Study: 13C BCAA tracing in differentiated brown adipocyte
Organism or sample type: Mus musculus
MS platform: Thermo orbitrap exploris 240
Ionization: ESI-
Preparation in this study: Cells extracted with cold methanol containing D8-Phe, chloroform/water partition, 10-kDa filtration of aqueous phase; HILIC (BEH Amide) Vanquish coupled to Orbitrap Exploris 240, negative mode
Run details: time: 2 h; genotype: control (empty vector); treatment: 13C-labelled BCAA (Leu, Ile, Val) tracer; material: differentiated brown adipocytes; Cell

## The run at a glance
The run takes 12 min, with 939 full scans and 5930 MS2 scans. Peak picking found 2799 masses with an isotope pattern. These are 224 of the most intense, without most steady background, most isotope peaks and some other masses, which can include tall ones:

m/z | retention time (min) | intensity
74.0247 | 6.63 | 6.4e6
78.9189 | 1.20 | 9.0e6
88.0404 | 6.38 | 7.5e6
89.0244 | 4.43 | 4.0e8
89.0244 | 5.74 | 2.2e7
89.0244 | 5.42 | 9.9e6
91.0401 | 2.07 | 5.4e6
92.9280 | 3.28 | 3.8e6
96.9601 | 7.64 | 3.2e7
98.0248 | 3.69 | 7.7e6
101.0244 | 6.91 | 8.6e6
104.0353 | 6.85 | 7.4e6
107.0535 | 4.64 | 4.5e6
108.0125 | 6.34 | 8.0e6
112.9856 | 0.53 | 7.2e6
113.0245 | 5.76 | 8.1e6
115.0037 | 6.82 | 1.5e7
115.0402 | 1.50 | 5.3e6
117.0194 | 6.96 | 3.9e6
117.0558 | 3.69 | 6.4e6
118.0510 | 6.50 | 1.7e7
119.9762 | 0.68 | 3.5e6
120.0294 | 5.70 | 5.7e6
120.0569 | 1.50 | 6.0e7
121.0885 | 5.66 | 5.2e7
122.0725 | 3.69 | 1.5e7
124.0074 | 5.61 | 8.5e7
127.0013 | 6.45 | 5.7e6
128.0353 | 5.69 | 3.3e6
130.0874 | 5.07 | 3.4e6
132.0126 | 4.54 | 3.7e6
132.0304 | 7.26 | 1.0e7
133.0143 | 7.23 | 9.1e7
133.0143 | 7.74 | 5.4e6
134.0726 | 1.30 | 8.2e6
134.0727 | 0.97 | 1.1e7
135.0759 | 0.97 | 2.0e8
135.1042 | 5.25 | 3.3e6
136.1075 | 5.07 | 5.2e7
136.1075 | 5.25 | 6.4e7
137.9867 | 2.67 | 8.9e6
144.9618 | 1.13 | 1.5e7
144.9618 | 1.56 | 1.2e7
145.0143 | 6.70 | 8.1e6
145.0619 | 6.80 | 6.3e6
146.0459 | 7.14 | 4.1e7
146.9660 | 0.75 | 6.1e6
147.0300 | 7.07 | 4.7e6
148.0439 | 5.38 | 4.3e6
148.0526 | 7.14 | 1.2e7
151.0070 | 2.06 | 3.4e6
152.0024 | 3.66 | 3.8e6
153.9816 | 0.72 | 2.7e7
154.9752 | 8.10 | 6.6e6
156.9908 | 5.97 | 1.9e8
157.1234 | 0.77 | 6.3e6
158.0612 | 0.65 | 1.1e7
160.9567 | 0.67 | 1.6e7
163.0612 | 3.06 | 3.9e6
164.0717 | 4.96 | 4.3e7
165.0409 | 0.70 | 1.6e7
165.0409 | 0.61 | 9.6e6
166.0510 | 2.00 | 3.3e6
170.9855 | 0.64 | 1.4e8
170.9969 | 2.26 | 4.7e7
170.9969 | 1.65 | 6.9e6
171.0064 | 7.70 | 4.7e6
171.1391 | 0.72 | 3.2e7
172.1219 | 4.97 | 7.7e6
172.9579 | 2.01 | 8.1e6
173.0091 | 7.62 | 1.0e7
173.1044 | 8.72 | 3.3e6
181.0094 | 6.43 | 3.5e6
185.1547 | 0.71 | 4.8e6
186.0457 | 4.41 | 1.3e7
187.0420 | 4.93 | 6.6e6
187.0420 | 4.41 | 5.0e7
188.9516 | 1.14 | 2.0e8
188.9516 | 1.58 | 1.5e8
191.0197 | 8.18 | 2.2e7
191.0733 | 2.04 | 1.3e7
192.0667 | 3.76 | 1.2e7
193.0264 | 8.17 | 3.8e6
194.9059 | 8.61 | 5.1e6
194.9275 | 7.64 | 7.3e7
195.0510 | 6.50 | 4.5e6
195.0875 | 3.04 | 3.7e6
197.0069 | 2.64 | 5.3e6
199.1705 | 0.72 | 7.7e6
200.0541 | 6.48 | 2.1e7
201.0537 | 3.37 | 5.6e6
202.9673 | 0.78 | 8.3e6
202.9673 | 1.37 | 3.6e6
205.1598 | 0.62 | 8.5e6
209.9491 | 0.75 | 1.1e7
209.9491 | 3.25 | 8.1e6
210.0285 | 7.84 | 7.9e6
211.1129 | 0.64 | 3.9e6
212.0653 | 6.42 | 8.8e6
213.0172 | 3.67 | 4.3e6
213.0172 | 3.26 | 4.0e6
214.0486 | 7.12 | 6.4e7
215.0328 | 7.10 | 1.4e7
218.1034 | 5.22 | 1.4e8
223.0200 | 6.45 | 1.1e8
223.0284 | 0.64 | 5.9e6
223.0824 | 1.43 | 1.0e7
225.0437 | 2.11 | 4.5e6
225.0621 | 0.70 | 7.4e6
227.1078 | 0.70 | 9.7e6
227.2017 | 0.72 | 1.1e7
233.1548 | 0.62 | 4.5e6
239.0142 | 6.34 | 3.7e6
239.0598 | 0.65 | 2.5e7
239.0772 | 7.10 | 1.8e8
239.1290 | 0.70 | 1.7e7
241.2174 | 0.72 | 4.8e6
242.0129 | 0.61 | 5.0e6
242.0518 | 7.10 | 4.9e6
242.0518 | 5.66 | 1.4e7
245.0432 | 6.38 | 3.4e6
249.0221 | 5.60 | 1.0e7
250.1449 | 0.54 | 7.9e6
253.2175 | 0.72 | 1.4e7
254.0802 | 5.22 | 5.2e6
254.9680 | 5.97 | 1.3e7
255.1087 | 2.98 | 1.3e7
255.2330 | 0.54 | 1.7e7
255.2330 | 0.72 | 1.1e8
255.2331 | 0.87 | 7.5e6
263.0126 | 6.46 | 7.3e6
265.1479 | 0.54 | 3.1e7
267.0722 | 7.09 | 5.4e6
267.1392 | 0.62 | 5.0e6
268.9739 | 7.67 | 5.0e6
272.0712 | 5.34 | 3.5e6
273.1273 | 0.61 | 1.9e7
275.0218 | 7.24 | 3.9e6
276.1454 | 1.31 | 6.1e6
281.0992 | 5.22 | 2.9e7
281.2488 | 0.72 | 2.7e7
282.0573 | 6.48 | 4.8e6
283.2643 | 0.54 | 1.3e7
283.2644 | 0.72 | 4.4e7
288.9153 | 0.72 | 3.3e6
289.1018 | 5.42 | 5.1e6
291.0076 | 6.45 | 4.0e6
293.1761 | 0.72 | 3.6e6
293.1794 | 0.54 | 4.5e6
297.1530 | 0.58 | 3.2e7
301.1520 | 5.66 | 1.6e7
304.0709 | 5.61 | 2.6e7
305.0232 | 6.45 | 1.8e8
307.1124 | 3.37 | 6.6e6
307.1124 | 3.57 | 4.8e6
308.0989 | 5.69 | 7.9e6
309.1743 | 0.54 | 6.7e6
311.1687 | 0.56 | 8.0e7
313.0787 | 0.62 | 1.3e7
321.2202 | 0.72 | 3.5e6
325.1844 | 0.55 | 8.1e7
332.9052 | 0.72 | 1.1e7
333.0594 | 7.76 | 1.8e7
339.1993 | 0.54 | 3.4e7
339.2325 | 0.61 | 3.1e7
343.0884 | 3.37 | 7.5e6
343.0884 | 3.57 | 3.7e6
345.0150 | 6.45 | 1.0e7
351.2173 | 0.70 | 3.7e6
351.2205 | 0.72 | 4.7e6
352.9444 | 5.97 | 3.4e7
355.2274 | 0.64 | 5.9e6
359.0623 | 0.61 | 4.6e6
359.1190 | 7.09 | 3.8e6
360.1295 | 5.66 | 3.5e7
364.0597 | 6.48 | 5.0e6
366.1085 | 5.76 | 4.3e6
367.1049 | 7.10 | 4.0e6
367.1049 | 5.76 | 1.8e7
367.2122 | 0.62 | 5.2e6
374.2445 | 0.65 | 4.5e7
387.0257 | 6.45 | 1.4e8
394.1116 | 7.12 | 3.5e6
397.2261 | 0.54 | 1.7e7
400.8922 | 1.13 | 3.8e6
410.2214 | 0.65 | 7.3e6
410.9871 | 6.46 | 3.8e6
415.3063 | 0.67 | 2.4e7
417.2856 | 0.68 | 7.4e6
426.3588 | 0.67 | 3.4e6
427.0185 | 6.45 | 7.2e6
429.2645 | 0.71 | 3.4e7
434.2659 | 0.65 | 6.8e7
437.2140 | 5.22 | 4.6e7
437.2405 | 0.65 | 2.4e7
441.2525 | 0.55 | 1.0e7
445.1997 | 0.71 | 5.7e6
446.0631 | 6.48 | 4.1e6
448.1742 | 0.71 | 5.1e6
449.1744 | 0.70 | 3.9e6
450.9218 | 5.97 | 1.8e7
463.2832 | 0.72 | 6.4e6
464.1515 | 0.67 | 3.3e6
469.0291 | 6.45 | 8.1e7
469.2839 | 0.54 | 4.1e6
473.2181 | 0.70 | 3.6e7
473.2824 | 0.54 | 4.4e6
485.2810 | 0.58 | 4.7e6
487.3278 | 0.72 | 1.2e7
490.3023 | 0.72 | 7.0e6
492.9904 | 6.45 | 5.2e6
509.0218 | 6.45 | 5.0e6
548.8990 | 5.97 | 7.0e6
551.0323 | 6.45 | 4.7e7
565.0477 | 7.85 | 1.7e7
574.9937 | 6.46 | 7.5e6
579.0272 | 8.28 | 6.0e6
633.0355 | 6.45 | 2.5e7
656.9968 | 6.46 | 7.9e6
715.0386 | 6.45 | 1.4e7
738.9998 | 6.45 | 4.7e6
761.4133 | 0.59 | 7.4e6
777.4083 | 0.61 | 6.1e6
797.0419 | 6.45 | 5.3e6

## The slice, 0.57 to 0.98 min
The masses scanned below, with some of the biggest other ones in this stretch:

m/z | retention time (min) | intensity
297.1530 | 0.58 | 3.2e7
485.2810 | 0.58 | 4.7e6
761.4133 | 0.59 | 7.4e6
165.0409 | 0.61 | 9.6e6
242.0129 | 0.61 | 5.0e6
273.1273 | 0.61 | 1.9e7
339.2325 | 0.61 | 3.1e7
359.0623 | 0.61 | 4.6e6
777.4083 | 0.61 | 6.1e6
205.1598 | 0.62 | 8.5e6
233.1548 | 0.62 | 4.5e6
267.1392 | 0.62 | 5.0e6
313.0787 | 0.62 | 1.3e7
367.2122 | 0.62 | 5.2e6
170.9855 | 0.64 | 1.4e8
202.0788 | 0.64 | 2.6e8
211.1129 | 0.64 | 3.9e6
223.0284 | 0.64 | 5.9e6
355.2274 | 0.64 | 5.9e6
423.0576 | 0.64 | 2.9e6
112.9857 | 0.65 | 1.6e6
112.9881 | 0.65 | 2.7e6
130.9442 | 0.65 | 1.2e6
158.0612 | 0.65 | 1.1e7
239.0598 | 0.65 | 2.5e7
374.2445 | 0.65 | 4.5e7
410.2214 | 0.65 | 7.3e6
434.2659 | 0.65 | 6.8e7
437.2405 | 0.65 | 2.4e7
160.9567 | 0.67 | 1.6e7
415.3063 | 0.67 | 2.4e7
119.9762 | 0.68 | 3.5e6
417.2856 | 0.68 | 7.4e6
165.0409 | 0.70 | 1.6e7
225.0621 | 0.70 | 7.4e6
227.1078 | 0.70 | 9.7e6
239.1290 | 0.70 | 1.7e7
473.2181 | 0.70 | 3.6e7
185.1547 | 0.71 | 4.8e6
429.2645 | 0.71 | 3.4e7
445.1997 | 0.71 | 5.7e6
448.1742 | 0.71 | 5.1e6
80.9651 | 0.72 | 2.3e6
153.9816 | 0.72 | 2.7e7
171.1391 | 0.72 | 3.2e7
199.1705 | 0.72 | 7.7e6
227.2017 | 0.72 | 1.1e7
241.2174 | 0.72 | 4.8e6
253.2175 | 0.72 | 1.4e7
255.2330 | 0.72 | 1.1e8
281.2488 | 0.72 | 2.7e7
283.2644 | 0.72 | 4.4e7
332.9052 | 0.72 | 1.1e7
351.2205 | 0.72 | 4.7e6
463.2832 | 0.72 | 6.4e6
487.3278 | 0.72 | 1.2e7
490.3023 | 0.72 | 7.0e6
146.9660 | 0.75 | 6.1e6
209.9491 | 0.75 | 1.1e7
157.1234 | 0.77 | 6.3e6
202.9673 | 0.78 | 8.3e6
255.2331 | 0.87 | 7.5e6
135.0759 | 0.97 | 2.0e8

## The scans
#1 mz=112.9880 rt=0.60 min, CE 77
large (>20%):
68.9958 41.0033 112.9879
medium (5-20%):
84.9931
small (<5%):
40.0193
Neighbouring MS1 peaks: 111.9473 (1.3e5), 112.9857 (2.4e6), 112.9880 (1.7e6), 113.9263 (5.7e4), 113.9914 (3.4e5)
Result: Losses from the precursor: CO to 84.9931. Fragments: 84.9931 C3HO3-, 41.0033 C2HO-. C4HO4-; most likely C4H2O4 as [M-H]-. No structure assigned.

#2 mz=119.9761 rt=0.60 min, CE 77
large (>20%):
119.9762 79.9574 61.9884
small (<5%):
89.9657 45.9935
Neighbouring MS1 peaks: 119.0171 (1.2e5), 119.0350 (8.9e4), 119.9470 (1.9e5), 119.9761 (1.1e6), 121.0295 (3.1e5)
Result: The ion is C2H2NO3S-.

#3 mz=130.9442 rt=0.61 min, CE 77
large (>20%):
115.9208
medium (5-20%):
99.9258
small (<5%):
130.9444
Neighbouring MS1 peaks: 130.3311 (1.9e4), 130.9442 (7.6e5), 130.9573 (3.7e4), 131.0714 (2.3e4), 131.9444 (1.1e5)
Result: Likely inorganic or metal-containing ion.

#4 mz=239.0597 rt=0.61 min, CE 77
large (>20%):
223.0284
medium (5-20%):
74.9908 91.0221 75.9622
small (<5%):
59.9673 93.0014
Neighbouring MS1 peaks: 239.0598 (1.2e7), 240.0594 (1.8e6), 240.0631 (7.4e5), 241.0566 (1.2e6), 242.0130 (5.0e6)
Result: Tentative formulas, best first: C8H15O6S- 0.89. Top candidate: [M-H]- of C8H16O6S. Assuming C8H15O6S-: assigned product ions: 223.0284 C7H11O6S-, 74.9908 C2H3OS-.

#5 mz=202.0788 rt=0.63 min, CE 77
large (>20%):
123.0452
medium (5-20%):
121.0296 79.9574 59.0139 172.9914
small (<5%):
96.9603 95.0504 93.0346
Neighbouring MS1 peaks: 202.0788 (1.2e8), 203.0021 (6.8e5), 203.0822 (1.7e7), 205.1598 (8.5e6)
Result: Unassigned.

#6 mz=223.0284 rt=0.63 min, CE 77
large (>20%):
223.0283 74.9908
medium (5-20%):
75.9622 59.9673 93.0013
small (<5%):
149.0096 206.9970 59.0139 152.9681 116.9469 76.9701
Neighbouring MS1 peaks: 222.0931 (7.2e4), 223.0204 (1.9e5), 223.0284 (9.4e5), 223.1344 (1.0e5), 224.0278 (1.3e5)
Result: Tentative formulas, best first: C7H11O6S- 0.80. Top candidate: [M-H]- of C7H12O6S. Assuming C7H11O6S-: assigned ions: 206.9970 C6H7O6S-, 149.0096 C4H5O6-, 93.0013 C2H5O2S-, 74.9908 C2H3OS-, 59.0139 C2H3O2-.

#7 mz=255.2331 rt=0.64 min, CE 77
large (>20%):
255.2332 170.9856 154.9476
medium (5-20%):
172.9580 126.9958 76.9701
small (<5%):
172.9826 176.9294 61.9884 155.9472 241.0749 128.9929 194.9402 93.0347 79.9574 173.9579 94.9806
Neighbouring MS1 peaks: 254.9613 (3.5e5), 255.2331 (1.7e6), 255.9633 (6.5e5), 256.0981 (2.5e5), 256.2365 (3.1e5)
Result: C16H31O2-; most likely C16H32O2 as [M-H]-. No structure assigned.

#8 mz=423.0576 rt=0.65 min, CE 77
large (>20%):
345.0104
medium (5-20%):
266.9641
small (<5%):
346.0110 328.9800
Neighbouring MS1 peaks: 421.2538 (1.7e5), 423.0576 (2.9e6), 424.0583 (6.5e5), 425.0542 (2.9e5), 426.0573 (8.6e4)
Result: Losses from the precursor: C6H6 to 345.0104. Tentative formulas, best first: C22H16ClN2O3S- 0.34.

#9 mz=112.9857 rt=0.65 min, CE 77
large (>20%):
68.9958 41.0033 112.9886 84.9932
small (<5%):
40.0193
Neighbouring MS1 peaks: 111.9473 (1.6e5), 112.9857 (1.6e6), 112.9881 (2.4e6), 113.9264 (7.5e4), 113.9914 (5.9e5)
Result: Losses from the precursor: CO2 to 68.9958. Fragments with one fitting formula: 41.0033 C2HO-.

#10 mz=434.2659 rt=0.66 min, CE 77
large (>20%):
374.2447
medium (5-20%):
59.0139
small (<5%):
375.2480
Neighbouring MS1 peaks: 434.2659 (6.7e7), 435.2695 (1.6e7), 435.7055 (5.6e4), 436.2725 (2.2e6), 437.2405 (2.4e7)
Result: Losses from the precursor: C2H4O2 to 374.2447. Peaks explained: 374.2447 C21H32N3O3-, 59.0139 C2H3O2-. C23H36N3O5-; most likely C21H33N3O3 as [M+CH3COO]-. No structure assigned. Likely class: Benzene and substituted derivatives.
Possible structures for C21H33N3O3 [M+CH3COO]- (probability):
CC(C)(C)C(=O)Nc1cc(NC(=O)C(C)(C)C)cc(NC(=O)C(C)(C)C)c1, p=49%
N-[3,5-bis(3-methylbutanoylamino)phenyl]-3-methylbutanamide, CC(C)CC(=O)Nc1cc(NC(=O)CC(C)C)cc(NC(=O)CC(C)C)c1, p=4%
other, p=47%

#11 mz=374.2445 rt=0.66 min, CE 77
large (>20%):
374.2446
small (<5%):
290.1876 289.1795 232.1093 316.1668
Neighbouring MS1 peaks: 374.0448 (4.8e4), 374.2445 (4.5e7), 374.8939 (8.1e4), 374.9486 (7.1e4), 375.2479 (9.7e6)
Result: Comes out with scan 10, and together they fit one molecule, C21H33N3O3, as [M+CH3COO]- there and [M-H]- here. Fragment formulas: 316.1668 C17H22N3O3-, 290.1876 C16H24N3O2-, 232.1093 C12H14N3O2-. Tentatively CC(C)(C)C(=O)Nc1cc(NC(=O)C(C)(C)C)cc(NC(=O)C(C)(C)C)c1 (C21H33N3O3, [M-H]-). Likely class: Benzene and substituted derivatives.
Possible structures for C21H33N3O3 [M-H]- (probability):
CC(C)(C)C(=O)Nc1cc(NC(=O)C(C)(C)C)cc(NC(=O)C(C)(C)C)c1, p=55%
other, p=45%

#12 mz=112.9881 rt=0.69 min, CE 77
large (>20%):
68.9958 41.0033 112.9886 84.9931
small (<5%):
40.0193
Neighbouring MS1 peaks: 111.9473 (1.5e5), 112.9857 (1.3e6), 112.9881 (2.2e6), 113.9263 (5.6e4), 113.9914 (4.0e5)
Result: Losses from the precursor: CO to 84.9931. Fragments with one fitting formula: 41.0033 C2HO-.

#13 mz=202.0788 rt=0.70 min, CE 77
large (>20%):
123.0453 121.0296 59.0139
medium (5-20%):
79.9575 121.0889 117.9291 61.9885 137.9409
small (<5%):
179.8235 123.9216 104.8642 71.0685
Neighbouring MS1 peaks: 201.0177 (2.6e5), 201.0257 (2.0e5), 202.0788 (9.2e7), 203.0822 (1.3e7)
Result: No annotation.

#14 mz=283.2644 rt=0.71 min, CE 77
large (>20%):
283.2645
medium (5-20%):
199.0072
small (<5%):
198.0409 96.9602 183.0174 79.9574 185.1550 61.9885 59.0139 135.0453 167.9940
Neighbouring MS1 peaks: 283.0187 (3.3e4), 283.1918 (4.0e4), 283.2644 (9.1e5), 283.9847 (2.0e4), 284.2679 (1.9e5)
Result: Assigned product ions: 185.1550 C11H21O2-, 59.0139 C2H3O2-. Ion formula probably C18H35O2-.

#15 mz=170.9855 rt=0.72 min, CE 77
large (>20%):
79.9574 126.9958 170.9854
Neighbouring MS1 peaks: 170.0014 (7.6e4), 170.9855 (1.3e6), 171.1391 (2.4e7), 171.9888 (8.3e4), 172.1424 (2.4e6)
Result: Losses from the precursor: CO2 to 126.9958. C7H4ClO3-; most likely C7H5ClO3 as [M-H]-. No structure assigned. The spectrum may be mixed.

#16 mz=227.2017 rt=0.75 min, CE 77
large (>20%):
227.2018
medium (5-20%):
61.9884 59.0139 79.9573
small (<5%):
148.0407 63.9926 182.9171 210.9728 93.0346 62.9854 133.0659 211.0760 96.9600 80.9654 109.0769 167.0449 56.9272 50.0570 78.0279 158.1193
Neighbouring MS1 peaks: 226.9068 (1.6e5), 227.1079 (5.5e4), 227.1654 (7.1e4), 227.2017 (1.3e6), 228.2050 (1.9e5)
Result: The ion is C14H27O2-.

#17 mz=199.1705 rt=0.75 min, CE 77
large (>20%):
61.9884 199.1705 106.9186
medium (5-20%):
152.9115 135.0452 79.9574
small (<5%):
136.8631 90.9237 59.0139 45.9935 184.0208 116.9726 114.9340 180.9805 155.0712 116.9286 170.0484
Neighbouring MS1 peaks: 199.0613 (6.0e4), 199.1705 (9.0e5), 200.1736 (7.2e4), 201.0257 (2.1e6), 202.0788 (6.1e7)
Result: Ion formula probably C12H23O2-. Much of the strong signal is not assigned to this ion.

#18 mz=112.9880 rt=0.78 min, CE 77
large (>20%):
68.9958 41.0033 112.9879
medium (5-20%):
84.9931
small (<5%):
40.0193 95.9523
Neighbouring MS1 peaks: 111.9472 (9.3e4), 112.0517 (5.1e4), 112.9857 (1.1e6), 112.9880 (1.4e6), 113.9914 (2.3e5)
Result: Losses from the precursor: CO to 84.9931. Fragments with one fitting formula: 41.0033 C2HO-.

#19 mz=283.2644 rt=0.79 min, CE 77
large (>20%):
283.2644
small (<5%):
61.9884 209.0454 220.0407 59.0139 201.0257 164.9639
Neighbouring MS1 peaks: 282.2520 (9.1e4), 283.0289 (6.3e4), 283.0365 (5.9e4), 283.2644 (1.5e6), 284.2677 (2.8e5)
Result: The ion is C18H35O2-.

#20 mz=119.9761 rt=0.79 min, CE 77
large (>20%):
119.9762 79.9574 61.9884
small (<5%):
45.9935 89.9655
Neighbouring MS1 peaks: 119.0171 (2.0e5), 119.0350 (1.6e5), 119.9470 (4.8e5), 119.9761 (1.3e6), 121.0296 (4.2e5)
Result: The ion is C2H2NO3S-.

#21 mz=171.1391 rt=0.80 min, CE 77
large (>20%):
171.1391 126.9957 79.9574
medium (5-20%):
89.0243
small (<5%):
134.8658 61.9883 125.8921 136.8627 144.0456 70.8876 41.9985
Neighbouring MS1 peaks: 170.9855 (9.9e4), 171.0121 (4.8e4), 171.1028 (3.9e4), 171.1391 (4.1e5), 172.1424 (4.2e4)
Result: The ion is C10H19O2-.

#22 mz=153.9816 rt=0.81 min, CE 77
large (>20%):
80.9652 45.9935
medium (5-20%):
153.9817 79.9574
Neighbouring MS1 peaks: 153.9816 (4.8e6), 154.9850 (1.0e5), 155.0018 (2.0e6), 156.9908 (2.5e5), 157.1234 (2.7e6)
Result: [M-H]- of C2H5NO5S, probably 2-nitroethanesulfonic acid, O=[N+]([O-])CCS(=O)(=O)O. Likely class: Organic sulfonic acids and derivatives.
Possible structures for C2H5NO5S [M-H]- (probability):
2-nitroethanesulfonic acid, O=[N+]([O-])CCS(=O)(=O)O, p=80%
other, p=20%

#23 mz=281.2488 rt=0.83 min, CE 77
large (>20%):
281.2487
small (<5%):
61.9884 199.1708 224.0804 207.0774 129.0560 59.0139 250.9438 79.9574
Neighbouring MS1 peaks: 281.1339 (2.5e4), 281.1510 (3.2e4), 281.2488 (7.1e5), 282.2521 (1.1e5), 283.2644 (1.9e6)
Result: Assigned product ions: 199.1708 C12H23O2-, 59.0139 C2H3O2-. The ion is C18H33O2-.

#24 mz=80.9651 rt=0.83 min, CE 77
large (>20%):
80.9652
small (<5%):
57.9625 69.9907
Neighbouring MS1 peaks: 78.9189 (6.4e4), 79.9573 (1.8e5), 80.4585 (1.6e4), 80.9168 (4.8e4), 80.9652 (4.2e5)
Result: Appears at about the same time as scan 22, which has this ion among its fragments, so it may be a piece formed before the scan. From this scan alone: Ion formula probably HO3S-. May be an in-source fragment.

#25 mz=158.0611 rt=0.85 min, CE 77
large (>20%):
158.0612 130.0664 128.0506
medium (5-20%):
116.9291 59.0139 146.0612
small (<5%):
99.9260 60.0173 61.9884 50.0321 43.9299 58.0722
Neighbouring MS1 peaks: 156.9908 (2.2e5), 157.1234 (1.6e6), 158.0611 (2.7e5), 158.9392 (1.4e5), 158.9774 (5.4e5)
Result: Losses from the precursor: CO to 130.0664, CH2O to 128.0506. Tentative formulas, best first: C10H8NO- 0.94. Top candidate: [M-H]- of C10H9NO. Assuming C10H8NO-: assigned ions: 130.0664 C9H8N-, 128.0506 C9H6N-.

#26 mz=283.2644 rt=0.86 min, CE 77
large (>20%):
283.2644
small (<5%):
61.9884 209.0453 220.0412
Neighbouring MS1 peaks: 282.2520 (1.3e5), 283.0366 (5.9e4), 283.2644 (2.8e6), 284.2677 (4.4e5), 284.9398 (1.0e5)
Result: The ion is C18H35O2-.

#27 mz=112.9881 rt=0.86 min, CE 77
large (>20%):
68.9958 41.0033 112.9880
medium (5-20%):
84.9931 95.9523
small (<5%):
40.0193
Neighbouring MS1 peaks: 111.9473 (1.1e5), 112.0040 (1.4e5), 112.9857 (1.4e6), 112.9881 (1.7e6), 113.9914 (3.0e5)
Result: Losses from the precursor: CO to 84.9931. Fragments with one fitting formula: 41.0033 C2HO-.

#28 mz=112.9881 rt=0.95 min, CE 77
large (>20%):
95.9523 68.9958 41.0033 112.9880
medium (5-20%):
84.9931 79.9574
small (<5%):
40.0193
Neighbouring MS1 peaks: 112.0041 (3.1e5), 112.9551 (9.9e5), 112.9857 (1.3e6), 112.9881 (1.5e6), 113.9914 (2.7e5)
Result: Fragments with one fitting formula: 41.0033 C2HO-. The spectrum may be mixed.

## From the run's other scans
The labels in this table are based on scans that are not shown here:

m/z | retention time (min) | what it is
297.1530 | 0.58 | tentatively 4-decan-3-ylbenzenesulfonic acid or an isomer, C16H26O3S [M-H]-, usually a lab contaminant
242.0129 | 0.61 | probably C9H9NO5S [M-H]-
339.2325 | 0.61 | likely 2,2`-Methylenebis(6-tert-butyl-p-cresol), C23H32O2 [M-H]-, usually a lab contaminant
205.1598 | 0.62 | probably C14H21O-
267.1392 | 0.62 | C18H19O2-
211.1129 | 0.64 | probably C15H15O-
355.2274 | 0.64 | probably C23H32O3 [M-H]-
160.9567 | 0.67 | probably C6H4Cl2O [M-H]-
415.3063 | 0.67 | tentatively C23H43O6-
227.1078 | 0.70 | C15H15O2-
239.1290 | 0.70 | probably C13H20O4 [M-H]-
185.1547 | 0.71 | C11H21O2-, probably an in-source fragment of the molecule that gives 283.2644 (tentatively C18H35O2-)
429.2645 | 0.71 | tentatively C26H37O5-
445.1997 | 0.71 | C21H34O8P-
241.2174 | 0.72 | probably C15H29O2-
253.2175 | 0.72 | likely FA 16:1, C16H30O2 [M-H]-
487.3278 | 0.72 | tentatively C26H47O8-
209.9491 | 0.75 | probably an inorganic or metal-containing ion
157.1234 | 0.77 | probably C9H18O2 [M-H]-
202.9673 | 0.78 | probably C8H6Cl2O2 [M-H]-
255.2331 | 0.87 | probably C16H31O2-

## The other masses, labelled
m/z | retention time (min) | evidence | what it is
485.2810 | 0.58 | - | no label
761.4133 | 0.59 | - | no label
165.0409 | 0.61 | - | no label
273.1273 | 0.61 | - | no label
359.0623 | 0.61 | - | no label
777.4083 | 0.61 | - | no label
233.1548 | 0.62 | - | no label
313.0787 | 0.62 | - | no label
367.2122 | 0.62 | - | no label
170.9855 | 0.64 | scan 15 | probably C7H5ClO3 [M-H]- (the spectrum may be mixed)
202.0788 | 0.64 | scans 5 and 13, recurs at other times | no label (perhaps background, or a peak's tail)
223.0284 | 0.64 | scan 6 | no label
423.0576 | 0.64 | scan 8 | no label
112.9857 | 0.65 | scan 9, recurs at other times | no label (perhaps background, or a peak's tail)
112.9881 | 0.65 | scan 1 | probably C4H2O4 [M-H]-
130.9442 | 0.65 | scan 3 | probably an inorganic or metal-containing ion
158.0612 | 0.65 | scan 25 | no label
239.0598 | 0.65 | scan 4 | no label
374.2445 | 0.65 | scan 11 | tentatively CC(C)(C)C(=O)Nc1cc(NC(=O)C(C)(C)C)cc(NC(=O)C(C)(C)C)c1, C21H33N3O3 [M-H]-, usually a lab contaminant
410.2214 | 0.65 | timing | probably [M+Cl]- of the molecule that gives 374.2445 (C21H33N3O3), usually a lab contaminant
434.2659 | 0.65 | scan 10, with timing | probably [M+CH3COO]- of the molecule that gives 374.2445 (C21H33N3O3), usually a lab contaminant
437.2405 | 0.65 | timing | probably [M+NO3]- of the molecule that gives 374.2445 (C21H33N3O3), usually a lab contaminant
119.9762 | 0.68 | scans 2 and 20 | C2H2NO3S-
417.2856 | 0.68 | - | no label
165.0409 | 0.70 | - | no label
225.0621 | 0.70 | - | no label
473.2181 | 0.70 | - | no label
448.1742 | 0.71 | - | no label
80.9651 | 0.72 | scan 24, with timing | HO3S-, probably an in-source fragment of the molecule that gives 153.9816 (likely 2-nitroethanesulfonic acid)
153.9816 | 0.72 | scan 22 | likely 2-nitroethanesulfonic acid, C2H5NO5S [M-H]-
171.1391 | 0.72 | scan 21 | probably C10H19O2-
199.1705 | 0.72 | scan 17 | tentatively C12H23O2- (the spectrum may be mixed)
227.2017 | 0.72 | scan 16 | probably C14H27O2-
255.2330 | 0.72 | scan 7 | probably C16H32O2 [M-H]-
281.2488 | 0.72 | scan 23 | probably C18H33O2-
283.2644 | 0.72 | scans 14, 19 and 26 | tentatively C18H35O2-
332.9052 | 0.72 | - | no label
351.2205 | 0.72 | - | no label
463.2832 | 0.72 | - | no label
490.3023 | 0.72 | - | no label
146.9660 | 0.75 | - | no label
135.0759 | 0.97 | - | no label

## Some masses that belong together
- At 0.65 min, 4 masses probably come from one molecule, tentatively CC(C)(C)C(=O)Nc1cc(NC(=O)C(C)(C)C)cc(NC(=O)C(C)(C)C)c1 (C21H33N3O3), usually a lab contaminant: 374.2445 [M-H]-, 434.2659 [M+CH3COO]-, 410.2214 [M+Cl]- and 437.2405 [M+NO3]-.
- At 0.72 min, 2 masses probably come from one molecule, likely 2-nitroethanesulfonic acid (C2H5NO5S): 153.9816 [M-H]- and 80.9651 fragment.